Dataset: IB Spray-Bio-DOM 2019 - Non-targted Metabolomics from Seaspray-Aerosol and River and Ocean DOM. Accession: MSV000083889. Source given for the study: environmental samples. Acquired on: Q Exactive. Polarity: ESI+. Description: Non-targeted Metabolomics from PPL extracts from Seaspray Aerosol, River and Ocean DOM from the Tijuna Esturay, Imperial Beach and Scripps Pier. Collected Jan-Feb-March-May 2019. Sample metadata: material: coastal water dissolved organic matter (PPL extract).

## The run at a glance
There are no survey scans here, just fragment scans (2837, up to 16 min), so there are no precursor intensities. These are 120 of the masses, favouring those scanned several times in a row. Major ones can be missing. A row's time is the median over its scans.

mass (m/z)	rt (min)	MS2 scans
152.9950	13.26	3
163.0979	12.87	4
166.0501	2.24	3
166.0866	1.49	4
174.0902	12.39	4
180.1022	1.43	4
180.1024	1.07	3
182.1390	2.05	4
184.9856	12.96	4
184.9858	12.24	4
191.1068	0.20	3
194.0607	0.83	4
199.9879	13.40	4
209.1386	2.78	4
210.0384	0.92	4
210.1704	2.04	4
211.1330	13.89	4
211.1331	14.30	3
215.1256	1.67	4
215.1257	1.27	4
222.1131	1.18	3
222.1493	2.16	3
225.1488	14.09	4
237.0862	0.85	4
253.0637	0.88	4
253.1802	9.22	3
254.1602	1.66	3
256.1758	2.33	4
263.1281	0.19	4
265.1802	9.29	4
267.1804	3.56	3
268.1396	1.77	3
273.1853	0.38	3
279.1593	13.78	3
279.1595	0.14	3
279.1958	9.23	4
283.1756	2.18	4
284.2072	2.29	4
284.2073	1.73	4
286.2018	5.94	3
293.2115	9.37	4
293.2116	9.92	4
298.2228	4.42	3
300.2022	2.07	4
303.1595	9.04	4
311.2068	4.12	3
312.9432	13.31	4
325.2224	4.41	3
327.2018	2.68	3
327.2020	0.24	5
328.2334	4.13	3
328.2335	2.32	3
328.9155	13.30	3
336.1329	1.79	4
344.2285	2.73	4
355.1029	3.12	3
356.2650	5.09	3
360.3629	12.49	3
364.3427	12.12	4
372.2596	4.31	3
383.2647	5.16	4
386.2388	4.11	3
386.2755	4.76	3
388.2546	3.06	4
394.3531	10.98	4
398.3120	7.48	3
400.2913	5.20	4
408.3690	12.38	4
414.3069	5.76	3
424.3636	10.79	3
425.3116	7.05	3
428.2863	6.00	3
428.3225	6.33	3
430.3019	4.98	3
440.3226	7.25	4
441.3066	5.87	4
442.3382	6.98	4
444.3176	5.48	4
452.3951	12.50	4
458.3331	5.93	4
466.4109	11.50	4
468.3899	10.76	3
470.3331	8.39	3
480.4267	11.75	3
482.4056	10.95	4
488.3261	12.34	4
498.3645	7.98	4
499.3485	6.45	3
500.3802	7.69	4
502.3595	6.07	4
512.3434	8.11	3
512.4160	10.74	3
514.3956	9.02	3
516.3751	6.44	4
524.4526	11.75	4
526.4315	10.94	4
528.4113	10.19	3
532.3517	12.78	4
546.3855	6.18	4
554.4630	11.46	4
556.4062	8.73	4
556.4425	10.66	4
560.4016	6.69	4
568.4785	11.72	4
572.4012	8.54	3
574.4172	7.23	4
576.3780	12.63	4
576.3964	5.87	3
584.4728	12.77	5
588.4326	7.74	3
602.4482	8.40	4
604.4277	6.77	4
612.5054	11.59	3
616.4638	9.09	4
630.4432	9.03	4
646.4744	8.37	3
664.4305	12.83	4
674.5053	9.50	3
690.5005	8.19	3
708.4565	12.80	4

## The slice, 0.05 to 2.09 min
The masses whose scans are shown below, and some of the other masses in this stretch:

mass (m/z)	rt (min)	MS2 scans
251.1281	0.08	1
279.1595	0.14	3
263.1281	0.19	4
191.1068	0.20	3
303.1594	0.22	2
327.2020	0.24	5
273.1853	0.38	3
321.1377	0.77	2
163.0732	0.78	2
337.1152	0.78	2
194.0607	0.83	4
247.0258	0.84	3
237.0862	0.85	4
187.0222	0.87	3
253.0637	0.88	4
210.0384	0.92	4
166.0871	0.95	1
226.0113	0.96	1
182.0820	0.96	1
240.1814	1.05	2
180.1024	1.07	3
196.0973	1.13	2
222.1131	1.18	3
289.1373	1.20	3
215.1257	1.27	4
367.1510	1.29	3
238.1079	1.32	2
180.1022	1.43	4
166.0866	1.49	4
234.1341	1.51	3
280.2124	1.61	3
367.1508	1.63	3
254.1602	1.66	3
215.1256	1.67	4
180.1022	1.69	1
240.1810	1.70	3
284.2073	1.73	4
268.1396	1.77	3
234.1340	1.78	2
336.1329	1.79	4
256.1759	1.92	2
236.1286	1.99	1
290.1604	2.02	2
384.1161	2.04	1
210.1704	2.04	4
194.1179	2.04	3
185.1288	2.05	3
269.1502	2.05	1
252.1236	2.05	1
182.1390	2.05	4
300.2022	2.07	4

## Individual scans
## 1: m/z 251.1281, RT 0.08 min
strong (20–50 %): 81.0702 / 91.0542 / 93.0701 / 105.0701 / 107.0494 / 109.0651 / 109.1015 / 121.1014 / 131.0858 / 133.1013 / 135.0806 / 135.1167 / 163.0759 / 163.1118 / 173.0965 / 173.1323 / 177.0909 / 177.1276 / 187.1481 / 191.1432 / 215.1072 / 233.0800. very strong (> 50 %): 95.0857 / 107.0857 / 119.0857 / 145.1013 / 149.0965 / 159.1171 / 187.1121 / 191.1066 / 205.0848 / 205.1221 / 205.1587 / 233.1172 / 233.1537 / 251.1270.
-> C14H19O4+; most likely C14H18O4 as [M+H]+. No structure assigned.
Peaks: m/z 81.0702 C6H9+ | m/z 91.0542 C7H7+ | m/z 93.0701 C7H9+ | m/z 95.0857 C7H11+ | m/z 105.0701 C8H9+ | m/z 107.0494 C7H7O+ | m/z 107.0857 C8H11+ | m/z 109.0651 C7H9O+ | m/z 109.1015 C8H13+ | m/z 119.0857 C9H11+ | m/z 121.1014 C9H13+ | m/z 131.0858 C10H11+ | m/z 135.0806 C9H11O+ | m/z 135.1167 C10H15+ | m/z 145.1013 C11H13+ | m/z 149.0965 C10H13O+ | m/z 159.1171 C12H15+ loss of C2H4O4 | m/z 163.0759 C10H11O2+ loss of C4H8O2 | m/z 163.1118 C11H15O+ loss of C3H4O3 | m/z 173.0965 C12H13O+ loss of C2H6O3 | m/z 173.1323 C13H17+ loss of CH2O4 | m/z 177.0909 C11H13O2+ loss of C3H6O2 | m/z 177.1276 C12H17O+ loss of C2H2O3 | m/z 187.1121 C13H15O+ loss of CH2O2 + H2O | m/z 191.1066 C12H15O2+ loss of C2H4O2 | m/z 205.1221 C13H17O2+ loss of CH2O2 | m/z 215.1072 C14H15O2+ loss of 2 H2O | m/z 233.1172 C14H17O3+ loss of H2O | m/z 251.1270 precursor

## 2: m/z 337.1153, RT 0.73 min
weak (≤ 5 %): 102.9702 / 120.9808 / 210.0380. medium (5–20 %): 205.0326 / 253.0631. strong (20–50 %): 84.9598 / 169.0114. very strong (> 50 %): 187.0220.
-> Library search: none. Candidate ion formulas, none certain: C15H21N4OS2+ 0.10.

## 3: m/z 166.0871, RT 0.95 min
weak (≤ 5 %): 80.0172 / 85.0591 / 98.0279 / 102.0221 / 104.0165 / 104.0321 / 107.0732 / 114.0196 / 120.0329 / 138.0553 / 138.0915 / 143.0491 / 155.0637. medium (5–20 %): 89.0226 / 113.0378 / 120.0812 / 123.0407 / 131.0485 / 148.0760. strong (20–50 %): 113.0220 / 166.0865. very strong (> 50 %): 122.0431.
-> Ion formula probably C9H12NO2+. Much of the strong signal is not assigned to this ion.

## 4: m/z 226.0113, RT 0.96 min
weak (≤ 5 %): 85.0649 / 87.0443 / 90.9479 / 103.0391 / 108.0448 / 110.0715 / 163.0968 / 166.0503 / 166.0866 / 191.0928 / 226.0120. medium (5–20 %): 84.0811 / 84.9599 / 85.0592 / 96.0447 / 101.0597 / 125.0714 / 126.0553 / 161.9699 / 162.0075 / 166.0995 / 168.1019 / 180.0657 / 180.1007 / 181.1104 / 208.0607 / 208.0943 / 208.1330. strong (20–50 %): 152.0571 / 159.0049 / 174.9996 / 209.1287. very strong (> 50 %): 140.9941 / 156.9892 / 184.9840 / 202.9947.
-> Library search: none. No formula scored well.

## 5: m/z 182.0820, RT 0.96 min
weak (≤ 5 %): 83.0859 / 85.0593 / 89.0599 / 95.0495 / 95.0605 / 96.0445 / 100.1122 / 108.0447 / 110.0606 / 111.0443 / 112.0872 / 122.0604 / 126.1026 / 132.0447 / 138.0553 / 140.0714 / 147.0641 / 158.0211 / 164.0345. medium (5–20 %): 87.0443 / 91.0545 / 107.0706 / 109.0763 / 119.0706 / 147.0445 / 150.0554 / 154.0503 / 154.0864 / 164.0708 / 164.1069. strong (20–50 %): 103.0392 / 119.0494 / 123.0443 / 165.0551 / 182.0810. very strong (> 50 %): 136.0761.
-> Formula C9H11NO3, ion [M+H]+. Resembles Tyrosine (NC(Cc1ccc(O)cc1)C(=O)O) but not peak for peak; possibly an isomer. (Carboxylic acids and derivatives).
Peaks: m/z 91.0545 C7H7+ loss of C2H5NO3 | m/z 95.0495 C6H7O+ loss of C3H5NO2 | m/z 119.0494 C8H7O+ loss of CH5NO2 | m/z 123.0443 C7H7O2+ loss of C2H5NO | m/z 136.0761 C8H10NO+ loss of CH2O2 | m/z 147.0445 C9H7O2+ loss of H2O + NH3 | m/z 165.0551 C9H9O3+ loss of NH3 | m/z 182.0810 precursor

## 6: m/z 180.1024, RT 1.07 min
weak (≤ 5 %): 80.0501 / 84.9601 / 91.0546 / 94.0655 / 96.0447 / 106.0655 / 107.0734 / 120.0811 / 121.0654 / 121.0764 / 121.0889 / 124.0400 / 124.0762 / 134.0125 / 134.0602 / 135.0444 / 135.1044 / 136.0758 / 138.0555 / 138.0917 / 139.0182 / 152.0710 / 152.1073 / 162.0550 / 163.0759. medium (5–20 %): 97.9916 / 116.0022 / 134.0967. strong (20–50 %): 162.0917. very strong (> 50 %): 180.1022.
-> C10H14NO2+; most likely C10H13NO2 as [M+H]+. No structure assigned.
Peaks: m/z 120.0811 C8H10N+ loss of C2H4O2 | m/z 134.0967 C9H12N+ loss of CH2O2 | m/z 135.0444 C8H7O2+ loss of C2H7N | m/z 152.0710 C8H10NO2+ loss of C2H4 | m/z 162.0917 C10H12NO+ loss of H2O | m/z 180.1022 precursor
Candidates for C10H13NO2 [M+H]+, with the chance of each: fusaric acid, CCCCc1ccc(C(=O)O)nc1, p=0.20 | 3-(5-ethyl-2-pyridinyl)propanoic acid, CCc1ccc(CCC(=O)O)nc1, p=0.04 | none of these, p=0.76

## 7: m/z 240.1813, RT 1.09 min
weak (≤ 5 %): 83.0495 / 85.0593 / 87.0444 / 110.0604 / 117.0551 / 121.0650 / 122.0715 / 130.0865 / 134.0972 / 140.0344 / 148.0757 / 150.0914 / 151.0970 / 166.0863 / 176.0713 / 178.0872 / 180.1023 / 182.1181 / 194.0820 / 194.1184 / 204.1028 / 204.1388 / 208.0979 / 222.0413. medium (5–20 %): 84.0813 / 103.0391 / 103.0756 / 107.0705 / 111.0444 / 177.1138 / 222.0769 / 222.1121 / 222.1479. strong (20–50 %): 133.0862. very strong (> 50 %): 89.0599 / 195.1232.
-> C10H26NO5+; most likely C10H22O5 as [M+NH4]+. No structure assigned. Likely class: Organooxygen compounds.
Peaks: m/z 89.0599 C4H9O2+ | m/z 103.0391 C4H7O3+ | m/z 103.0756 C5H11O2+ | m/z 107.0705 C4H11O3+ | m/z 111.0444 C6H7O2+ | m/z 117.0551 C5H9O3+ | m/z 151.0970 C6H15O4+ loss of C4H11NO | m/z 195.1232 C8H19O5+ loss of C2H7N
Candidates for C10H22O5 [M+NH4]+, with the chance of each: 3,6,9,12-Tetraoxatetradecan-1-ol, CCOCCOCCOCCOCCO, p=0.43 | none of these, p=0.57

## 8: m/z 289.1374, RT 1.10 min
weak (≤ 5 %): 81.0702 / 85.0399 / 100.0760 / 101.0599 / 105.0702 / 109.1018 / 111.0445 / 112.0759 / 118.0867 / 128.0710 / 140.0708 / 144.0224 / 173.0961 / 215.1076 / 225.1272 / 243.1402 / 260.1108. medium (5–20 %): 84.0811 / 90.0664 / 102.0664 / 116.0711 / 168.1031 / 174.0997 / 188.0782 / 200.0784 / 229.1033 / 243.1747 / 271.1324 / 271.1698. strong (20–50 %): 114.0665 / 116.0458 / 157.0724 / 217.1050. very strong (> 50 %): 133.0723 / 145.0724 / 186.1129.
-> Ion formula C8H17N8O4+; adduct and structure open.
Peaks: m/z 85.0399 C3H5N2O+ | m/z 102.0664 C3H8N3O+ | m/z 114.0665 C4H8N3O+ | m/z 116.0458 C3H6N3O2+ | m/z 145.0724 C4H9N4O2+ | m/z 157.0724 C5H9N4O2+ | m/z 174.0997 C5H12N5O2+ | m/z 188.0782 C5H10N5O3+ | m/z 200.0784 C6H10N5O3+ loss of C2H7N3O | m/z 217.1050 C6H13N6O3+ loss of C2H4N2O

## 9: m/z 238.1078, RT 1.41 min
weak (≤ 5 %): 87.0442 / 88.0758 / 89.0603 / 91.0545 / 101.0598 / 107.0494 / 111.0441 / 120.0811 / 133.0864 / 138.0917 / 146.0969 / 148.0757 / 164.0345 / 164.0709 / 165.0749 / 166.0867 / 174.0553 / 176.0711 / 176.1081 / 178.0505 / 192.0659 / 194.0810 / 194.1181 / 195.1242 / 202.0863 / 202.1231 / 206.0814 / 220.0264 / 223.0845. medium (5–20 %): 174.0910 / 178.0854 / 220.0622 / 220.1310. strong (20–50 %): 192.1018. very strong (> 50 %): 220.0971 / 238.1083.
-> Ion formula C12H16NO4+; adduct and structure open.
Peaks: m/z 87.0442 C4H7O2+ | m/z 88.0758 C4H10NO+ | m/z 89.0603 C4H9O2+ | m/z 91.0545 C7H7+ | m/z 101.0598 C5H9O2+ | m/z 111.0441 C6H7O2+ | m/z 120.0811 C8H10N+ | m/z 138.0917 C8H12NO+ | m/z 164.0709 C9H10NO2+ loss of C3H6O2 | m/z 166.0867 C9H12NO2+ loss of C3H4O2 | m/z 174.0553 C10H8NO2+ | m/z 174.0910 C11H12NO+ loss of CH2O2 + H2O | m/z 176.0711 C10H10NO2+ loss of C2H6O2 | m/z 178.0505 C9H8NO3+ loss of C3H8O | m/z 192.0659 C10H10NO3+ loss of C2H6O | m/z 192.1018 C11H14NO2+ loss of CH2O2 | m/z 194.0810 C10H12NO3+ loss of C2H4O | m/z 194.1181 C11H16NO2+ loss of CO2 | m/z 202.0863 C12H12NO2+ loss of 2 H2O | m/z 206.0814 C11H12NO3+ loss of CH4O | m/z 220.0971 C12H14NO3+ loss of H2O | m/z 238.1083 precursor

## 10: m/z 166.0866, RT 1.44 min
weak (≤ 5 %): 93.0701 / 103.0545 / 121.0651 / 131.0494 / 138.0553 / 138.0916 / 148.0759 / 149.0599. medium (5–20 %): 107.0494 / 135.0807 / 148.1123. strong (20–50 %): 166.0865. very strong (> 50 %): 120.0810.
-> Ion formula C9H12NO2+; adduct and structure open.
Peaks: m/z 103.0545 C8H7+ loss of CH5NO2 | m/z 107.0494 C7H7O+ loss of C2H5NO | m/z 120.0810 C8H10N+ loss of CH2O2 | m/z 138.0916 C8H12NO+ loss of CO | m/z 166.0865 precursor

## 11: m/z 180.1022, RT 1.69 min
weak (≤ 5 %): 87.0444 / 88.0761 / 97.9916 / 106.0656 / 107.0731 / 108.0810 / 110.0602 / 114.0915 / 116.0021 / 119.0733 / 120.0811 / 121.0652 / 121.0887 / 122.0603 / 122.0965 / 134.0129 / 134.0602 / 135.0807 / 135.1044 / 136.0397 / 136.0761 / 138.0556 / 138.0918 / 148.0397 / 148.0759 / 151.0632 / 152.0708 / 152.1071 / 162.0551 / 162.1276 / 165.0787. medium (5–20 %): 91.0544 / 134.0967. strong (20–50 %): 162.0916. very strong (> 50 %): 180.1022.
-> C10H14NO2+; most likely C10H13NO2 as [M+H]+. No structure assigned.
Peaks: m/z 91.0544 C7H7+ loss of C3H7NO2 | m/z 114.0915 C6H12NO+ loss of C4H2O | m/z 120.0811 C8H10N+ loss of C2H4O2 | m/z 134.0602 C8H8NO+ loss of C2H6O | m/z 134.0967 C9H12N+ loss of CH2O2 | m/z 148.0759 C9H10NO+ loss of CH4O | m/z 152.0708 C8H10NO2+ loss of C2H4 | m/z 152.1071 C9H14NO+ loss of CO | m/z 162.0916 C10H12NO+ loss of H2O | m/z 180.1022 precursor
Candidates for C10H13NO2 [M+H]+, with the chance of each: fusaric acid, CCCCc1ccc(C(=O)O)nc1, p=0.20 | 3-(5-ethyl-2-pyridinyl)propanoic acid, CCc1ccc(CCC(=O)O)nc1, p=0.04 | none of these, p=0.76

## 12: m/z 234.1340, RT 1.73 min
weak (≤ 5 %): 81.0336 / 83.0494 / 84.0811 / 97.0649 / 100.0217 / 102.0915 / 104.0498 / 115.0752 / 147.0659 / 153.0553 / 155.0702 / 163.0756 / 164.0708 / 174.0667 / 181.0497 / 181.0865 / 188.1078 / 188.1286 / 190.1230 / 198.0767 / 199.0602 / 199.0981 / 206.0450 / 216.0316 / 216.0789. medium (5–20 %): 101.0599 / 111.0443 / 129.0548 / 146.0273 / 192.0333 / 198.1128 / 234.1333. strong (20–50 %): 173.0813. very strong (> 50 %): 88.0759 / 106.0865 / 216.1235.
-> C10H20NO5+; most likely C10H19NO5 as [M+H]+. No structure assigned.
Peaks: m/z 88.0759 C4H10NO+ | m/z 101.0599 C5H9O2+ | m/z 106.0865 C4H12NO2+ | m/z 111.0443 C6H7O2+ | m/z 129.0548 C6H9O3+ | m/z 155.0702 C8H11O3+ | m/z 173.0813 C8H13O4+ loss of C2H7NO | m/z 198.1128 C10H16NO3+ loss of 2 H2O | m/z 216.1235 C10H18NO4+ loss of H2O | m/z 234.1333 precursor
Candidates for C10H19NO5 [M+H]+, with the chance of each: O=C(O)CCCCC(=O)OCCNCCO (in silico), p=0.08 | 6-[bis(2-hydroxyethyl)amino]-6-oxohexanoic acid, O=C(O)CCCCC(=O)N(CCO)CCO (in silico), p=0.04 | none of these, p=0.88

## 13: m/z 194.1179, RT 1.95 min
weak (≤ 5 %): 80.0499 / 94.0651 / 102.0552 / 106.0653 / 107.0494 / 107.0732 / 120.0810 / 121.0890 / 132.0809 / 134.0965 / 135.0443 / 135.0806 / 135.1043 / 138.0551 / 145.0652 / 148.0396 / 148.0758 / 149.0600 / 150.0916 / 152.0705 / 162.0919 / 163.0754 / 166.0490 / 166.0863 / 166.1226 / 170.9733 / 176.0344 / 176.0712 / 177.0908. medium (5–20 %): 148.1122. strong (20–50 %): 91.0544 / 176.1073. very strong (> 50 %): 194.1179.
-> C11H16NO2+; most likely C11H15NO2 as [M+H]+. No structure assigned.
Peaks: m/z 91.0544 C7H7+ | m/z 94.0651 C6H8N+ | m/z 102.0552 C4H8NO2+ loss of C7H8 | m/z 107.0494 C7H7O+ loss of C4H9NO | m/z 134.0965 C9H12N+ loss of C2H4O2 | m/z 135.0443 C8H7O2+ loss of C3H9N | m/z 135.0806 C9H11O+ loss of C2H5NO | m/z 148.0758 C9H10NO+ loss of C2H6O | m/z 148.1122 C10H14N+ loss of CH2O2 | m/z 149.0600 C9H9O2+ loss of C2H7N | m/z 166.0863 C9H12NO2+ loss of C2H4 | m/z 166.1226 C10H16NO+ loss of CO | m/z 176.1073 C11H14NO+ loss of H2O | m/z 194.1179 precursor

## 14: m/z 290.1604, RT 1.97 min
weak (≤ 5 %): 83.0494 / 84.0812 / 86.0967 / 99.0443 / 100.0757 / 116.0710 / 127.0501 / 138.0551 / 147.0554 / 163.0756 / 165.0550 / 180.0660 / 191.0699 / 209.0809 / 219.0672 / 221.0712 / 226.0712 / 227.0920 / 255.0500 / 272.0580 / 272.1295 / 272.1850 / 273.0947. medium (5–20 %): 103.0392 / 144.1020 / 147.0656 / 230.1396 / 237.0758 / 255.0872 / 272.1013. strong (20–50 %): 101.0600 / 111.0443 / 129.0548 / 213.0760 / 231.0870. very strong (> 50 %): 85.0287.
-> acylcarnitine; CAR 6:1;O2; C13H23NO6; [M+H]+. The places of the oxygens and of any double bond are not determined.
Peaks: m/z 83.0494 C5H7O+ | m/z 85.0287 C4H5O2+ | m/z 99.0443 C5H7O2+ | m/z 101.0600 C5H9O2+ | m/z 103.0392 C4H7O3+ | m/z 111.0443 C6H7O2+ | m/z 129.0548 C6H9O3+ | m/z 144.1020 C7H14NO2+ | m/z 147.0656 C6H11O4+ | m/z 209.0809 C11H13O4+ | m/z 213.0760 C10H13O5+ | m/z 230.1396 C11H20NO4+ loss of C2H4O2 | m/z 231.0870 C10H15O6+ loss of C3H9N

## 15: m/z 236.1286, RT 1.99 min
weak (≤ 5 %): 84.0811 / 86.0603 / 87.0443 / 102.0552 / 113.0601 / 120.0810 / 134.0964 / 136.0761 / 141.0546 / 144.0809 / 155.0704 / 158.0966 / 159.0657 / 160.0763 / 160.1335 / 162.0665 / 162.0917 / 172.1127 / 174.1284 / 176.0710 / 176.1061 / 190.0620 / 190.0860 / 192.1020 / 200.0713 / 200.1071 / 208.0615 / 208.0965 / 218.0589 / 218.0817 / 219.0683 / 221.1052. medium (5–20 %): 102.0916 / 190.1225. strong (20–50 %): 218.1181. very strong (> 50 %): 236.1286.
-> Ion formula C13H18NO3+; adduct and structure open.
Peaks: m/z 84.0811 C5H10N+ | m/z 86.0603 C4H8NO+ | m/z 87.0443 C4H7O2+ | m/z 102.0552 C4H8NO2+ | m/z 102.0916 C5H12NO+ | m/z 113.0601 C6H9O2+ | m/z 120.0810 C8H10N+ | m/z 134.0964 C9H12N+ | m/z 136.0761 C8H10NO+ | m/z 141.0546 C7H9O3+ loss of C6H9N | m/z 144.0809 C10H10N+ loss of C3H8O3 | m/z 155.0704 C8H11O3+ loss of C5H7N | m/z 158.0966 C11H12N+ loss of C2H6O3 | m/z 160.0763 C10H10NO+ loss of C3H8O2 | m/z 162.0917 C10H12NO+ loss of C3H6O2 | m/z 172.1127 C12H14N+ loss of CH2O2 + H2O | m/z 174.1284 C12H16N+ loss of CH2O3 | m/z 176.0710 C10H10NO2+ loss of C3H8O | m/z 190.0860 C11H12NO2+ loss of C2H6O | m/z 190.1225 C12H16NO+ loss of CH2O2 | m/z 192.1020 C11H14NO2+ loss of C2H4O | m/z 200.1071 C13H14NO+ loss of 2 H2O | m/z 208.0965 C11H14NO3+ loss of C2H4 | m/z 218.1181 C13H16NO2+ loss of H2O | m/z 236.1286 precursor

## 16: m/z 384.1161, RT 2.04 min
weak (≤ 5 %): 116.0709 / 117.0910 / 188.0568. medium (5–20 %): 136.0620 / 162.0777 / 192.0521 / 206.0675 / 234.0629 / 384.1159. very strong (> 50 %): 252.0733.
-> [M+H]+, C14H17N5O8, O=C(O)CC(Nc1ncnc2c1ncn2C1OC(CO)C(O)C1O)C(=O)O, S-N6-succinyladenosine [level 2] Stereochemistry is not determined. (Purine nucleosides).
Peaks: m/z 136.0620 C5H6N5+ protonated adenine | m/z 162.0777 C7H8N5+ | m/z 188.0568 C8H6N5O+ | m/z 192.0521 C7H6N5O2+ | m/z 206.0675 C8H8N5O2+ | m/z 234.0629 C9H8N5O3+ | m/z 252.0733 C9H10N5O4+ from *n1cnc2c(NC(CC(=O)O)C(=O)O)ncnc21 | m/z 384.1159 precursor

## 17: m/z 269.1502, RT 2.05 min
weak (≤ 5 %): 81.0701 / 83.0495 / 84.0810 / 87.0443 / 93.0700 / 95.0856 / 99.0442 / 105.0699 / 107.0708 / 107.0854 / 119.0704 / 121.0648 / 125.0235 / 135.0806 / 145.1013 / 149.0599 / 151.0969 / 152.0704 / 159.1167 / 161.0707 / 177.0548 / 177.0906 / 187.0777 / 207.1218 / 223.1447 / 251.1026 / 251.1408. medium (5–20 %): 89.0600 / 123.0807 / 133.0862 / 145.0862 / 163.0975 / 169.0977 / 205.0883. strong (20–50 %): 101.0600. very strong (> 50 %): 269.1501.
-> Ion formula probably C13H21N2O4+.
Peaks: m/z 81.0701 C6H9+ | m/z 83.0495 C5H7O+ | m/z 84.0810 C5H10N+ | m/z 87.0443 C4H7O2+ | m/z 89.0600 C4H9O2+ | m/z 93.0700 C7H9+ | m/z 95.0856 C7H11+ | m/z 99.0442 C5H7O2+ | m/z 101.0600 C5H9O2+ | m/z 105.0699 C8H9+ | m/z 107.0708 C4H11O3+ | m/z 107.0854 C8H11+ | m/z 119.0704 C5H11O3+ | m/z 121.0648 C8H9O+ | m/z 123.0807 C8H11O+ | m/z 125.0235 C6H5O3+ | m/z 135.0806 C9H11O+ | m/z 145.0862 C7H13O3+ | m/z 145.1013 C11H13+ | m/z 149.0599 C9H9O2+ | m/z 151.0969 C6H15O4+ | m/z 152.0704 C8H10NO2+ | m/z 159.1167 C12H15+ | m/z 163.0975 C7H15O4+ | m/z 169.0977 C8H13N2O2+ | m/z 177.0548 C10H9O3+ | m/z 177.0906 C11H13O2+ loss of C2H8N2O2 | m/z 223.1447 C12H19N2O2+ loss of CH2O2 | m/z 269.1501 precursor

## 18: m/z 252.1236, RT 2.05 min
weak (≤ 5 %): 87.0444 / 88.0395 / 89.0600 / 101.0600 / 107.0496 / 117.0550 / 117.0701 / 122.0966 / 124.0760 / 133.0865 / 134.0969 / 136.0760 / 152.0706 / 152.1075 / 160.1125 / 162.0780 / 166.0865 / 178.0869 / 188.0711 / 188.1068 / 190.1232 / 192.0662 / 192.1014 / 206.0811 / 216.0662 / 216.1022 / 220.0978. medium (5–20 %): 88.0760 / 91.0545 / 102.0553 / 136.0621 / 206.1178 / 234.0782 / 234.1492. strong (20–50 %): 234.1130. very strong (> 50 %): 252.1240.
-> C13H18NO4+; most likely C13H17NO4 as [M+H]+. No structure assigned.
Peaks: m/z 87.0444 C4H7O2+ | m/z 88.0395 C3H6NO2+ | m/z 88.0760 C4H10NO+ | m/z 89.0600 C4H9O2+ | m/z 91.0545 C7H7+ | m/z 101.0600 C5H9O2+ | m/z 102.0553 C4H8NO2+ | m/z 107.0496 C7H7O+ | m/z 117.0550 C5H9O3+ | m/z 117.0701 C9H9+ | m/z 122.0966 C8H12N+ | m/z 152.0706 C8H10NO2+ | m/z 152.1075 C9H14NO+ | m/z 160.1125 C11H14N+ loss of C2H4O4 | m/z 166.0865 C9H12NO2+ loss of C4H6O2 | m/z 188.0711 C11H10NO2+ | m/z 188.1068 C12H14NO+ loss of CH2O2 + H2O | m/z 190.1232 C12H16NO+ loss of CH2O3 | m/z 192.0662 C10H10NO3+ loss of C3H8O | m/z 192.1014 C11H14NO2+ loss of C2H4O2 | m/z 206.0811 C11H12NO3+ loss of C2H6O | m/z 206.1178 C12H16NO2+ loss of CH2O2 | m/z 216.1022 C13H14NO2+ loss of 2 H2O | m/z 220.0978 C12H14NO3+ loss of CH4O | m/z 234.1130 C13H16NO3+ loss of H2O | m/z 252.1240 precursor

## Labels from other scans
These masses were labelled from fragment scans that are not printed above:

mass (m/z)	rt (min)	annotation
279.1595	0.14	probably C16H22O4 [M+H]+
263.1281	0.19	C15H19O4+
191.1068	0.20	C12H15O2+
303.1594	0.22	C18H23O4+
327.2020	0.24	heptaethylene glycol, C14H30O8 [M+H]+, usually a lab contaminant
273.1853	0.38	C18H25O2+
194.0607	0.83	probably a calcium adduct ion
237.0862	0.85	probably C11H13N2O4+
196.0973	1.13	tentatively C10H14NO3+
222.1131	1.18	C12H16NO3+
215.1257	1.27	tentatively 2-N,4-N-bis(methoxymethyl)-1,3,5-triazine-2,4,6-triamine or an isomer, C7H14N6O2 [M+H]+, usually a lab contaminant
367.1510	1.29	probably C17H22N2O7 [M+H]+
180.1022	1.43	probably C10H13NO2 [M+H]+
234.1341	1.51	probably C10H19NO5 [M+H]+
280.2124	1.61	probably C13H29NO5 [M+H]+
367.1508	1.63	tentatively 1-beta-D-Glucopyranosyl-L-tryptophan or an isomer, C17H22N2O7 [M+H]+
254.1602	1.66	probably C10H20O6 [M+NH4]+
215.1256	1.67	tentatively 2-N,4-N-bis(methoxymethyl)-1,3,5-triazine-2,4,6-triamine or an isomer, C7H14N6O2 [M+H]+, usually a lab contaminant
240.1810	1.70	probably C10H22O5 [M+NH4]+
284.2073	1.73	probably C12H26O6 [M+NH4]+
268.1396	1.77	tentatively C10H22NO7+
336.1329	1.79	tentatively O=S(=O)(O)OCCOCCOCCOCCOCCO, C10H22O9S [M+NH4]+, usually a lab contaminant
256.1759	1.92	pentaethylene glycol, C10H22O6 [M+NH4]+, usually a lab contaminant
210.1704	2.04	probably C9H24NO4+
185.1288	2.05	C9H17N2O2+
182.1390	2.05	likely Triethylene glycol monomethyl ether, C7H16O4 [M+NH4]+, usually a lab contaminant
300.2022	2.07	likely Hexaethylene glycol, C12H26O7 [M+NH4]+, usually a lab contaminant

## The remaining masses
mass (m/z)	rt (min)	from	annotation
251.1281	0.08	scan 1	probably C14H18O4 [M+H]+
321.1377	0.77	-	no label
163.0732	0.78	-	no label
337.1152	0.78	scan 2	no label
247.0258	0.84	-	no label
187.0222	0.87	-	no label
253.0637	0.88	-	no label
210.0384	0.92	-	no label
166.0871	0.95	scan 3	tentatively C9H12NO2+ (the spectrum may be mixed)
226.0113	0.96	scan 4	no label
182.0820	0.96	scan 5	tentatively Tyrosine or an isomer, C9H11NO3 [M+H]+
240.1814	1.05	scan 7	probably C10H22O5 [M+NH4]+
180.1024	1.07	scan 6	probably C10H13NO2 [M+H]+
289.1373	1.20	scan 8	C8H17N8O4+
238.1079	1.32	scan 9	C12H16NO4+
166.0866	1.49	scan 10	C9H12NO2+
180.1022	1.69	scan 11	probably C10H13NO2 [M+H]+
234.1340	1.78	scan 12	probably C10H19NO5 [M+H]+
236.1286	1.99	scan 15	C13H18NO3+
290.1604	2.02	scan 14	CAR 6:1;O2, C13H23NO6 [M+H]+
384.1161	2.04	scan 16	putatively S-N6-succinyladenosine, C14H17N5O8 [M+H]+
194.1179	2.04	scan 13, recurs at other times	probably C11H15NO2 [M+H]+ (perhaps background, or a peak's tail)
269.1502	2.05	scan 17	tentatively C13H21N2O4+
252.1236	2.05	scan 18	probably C13H17NO4 [M+H]+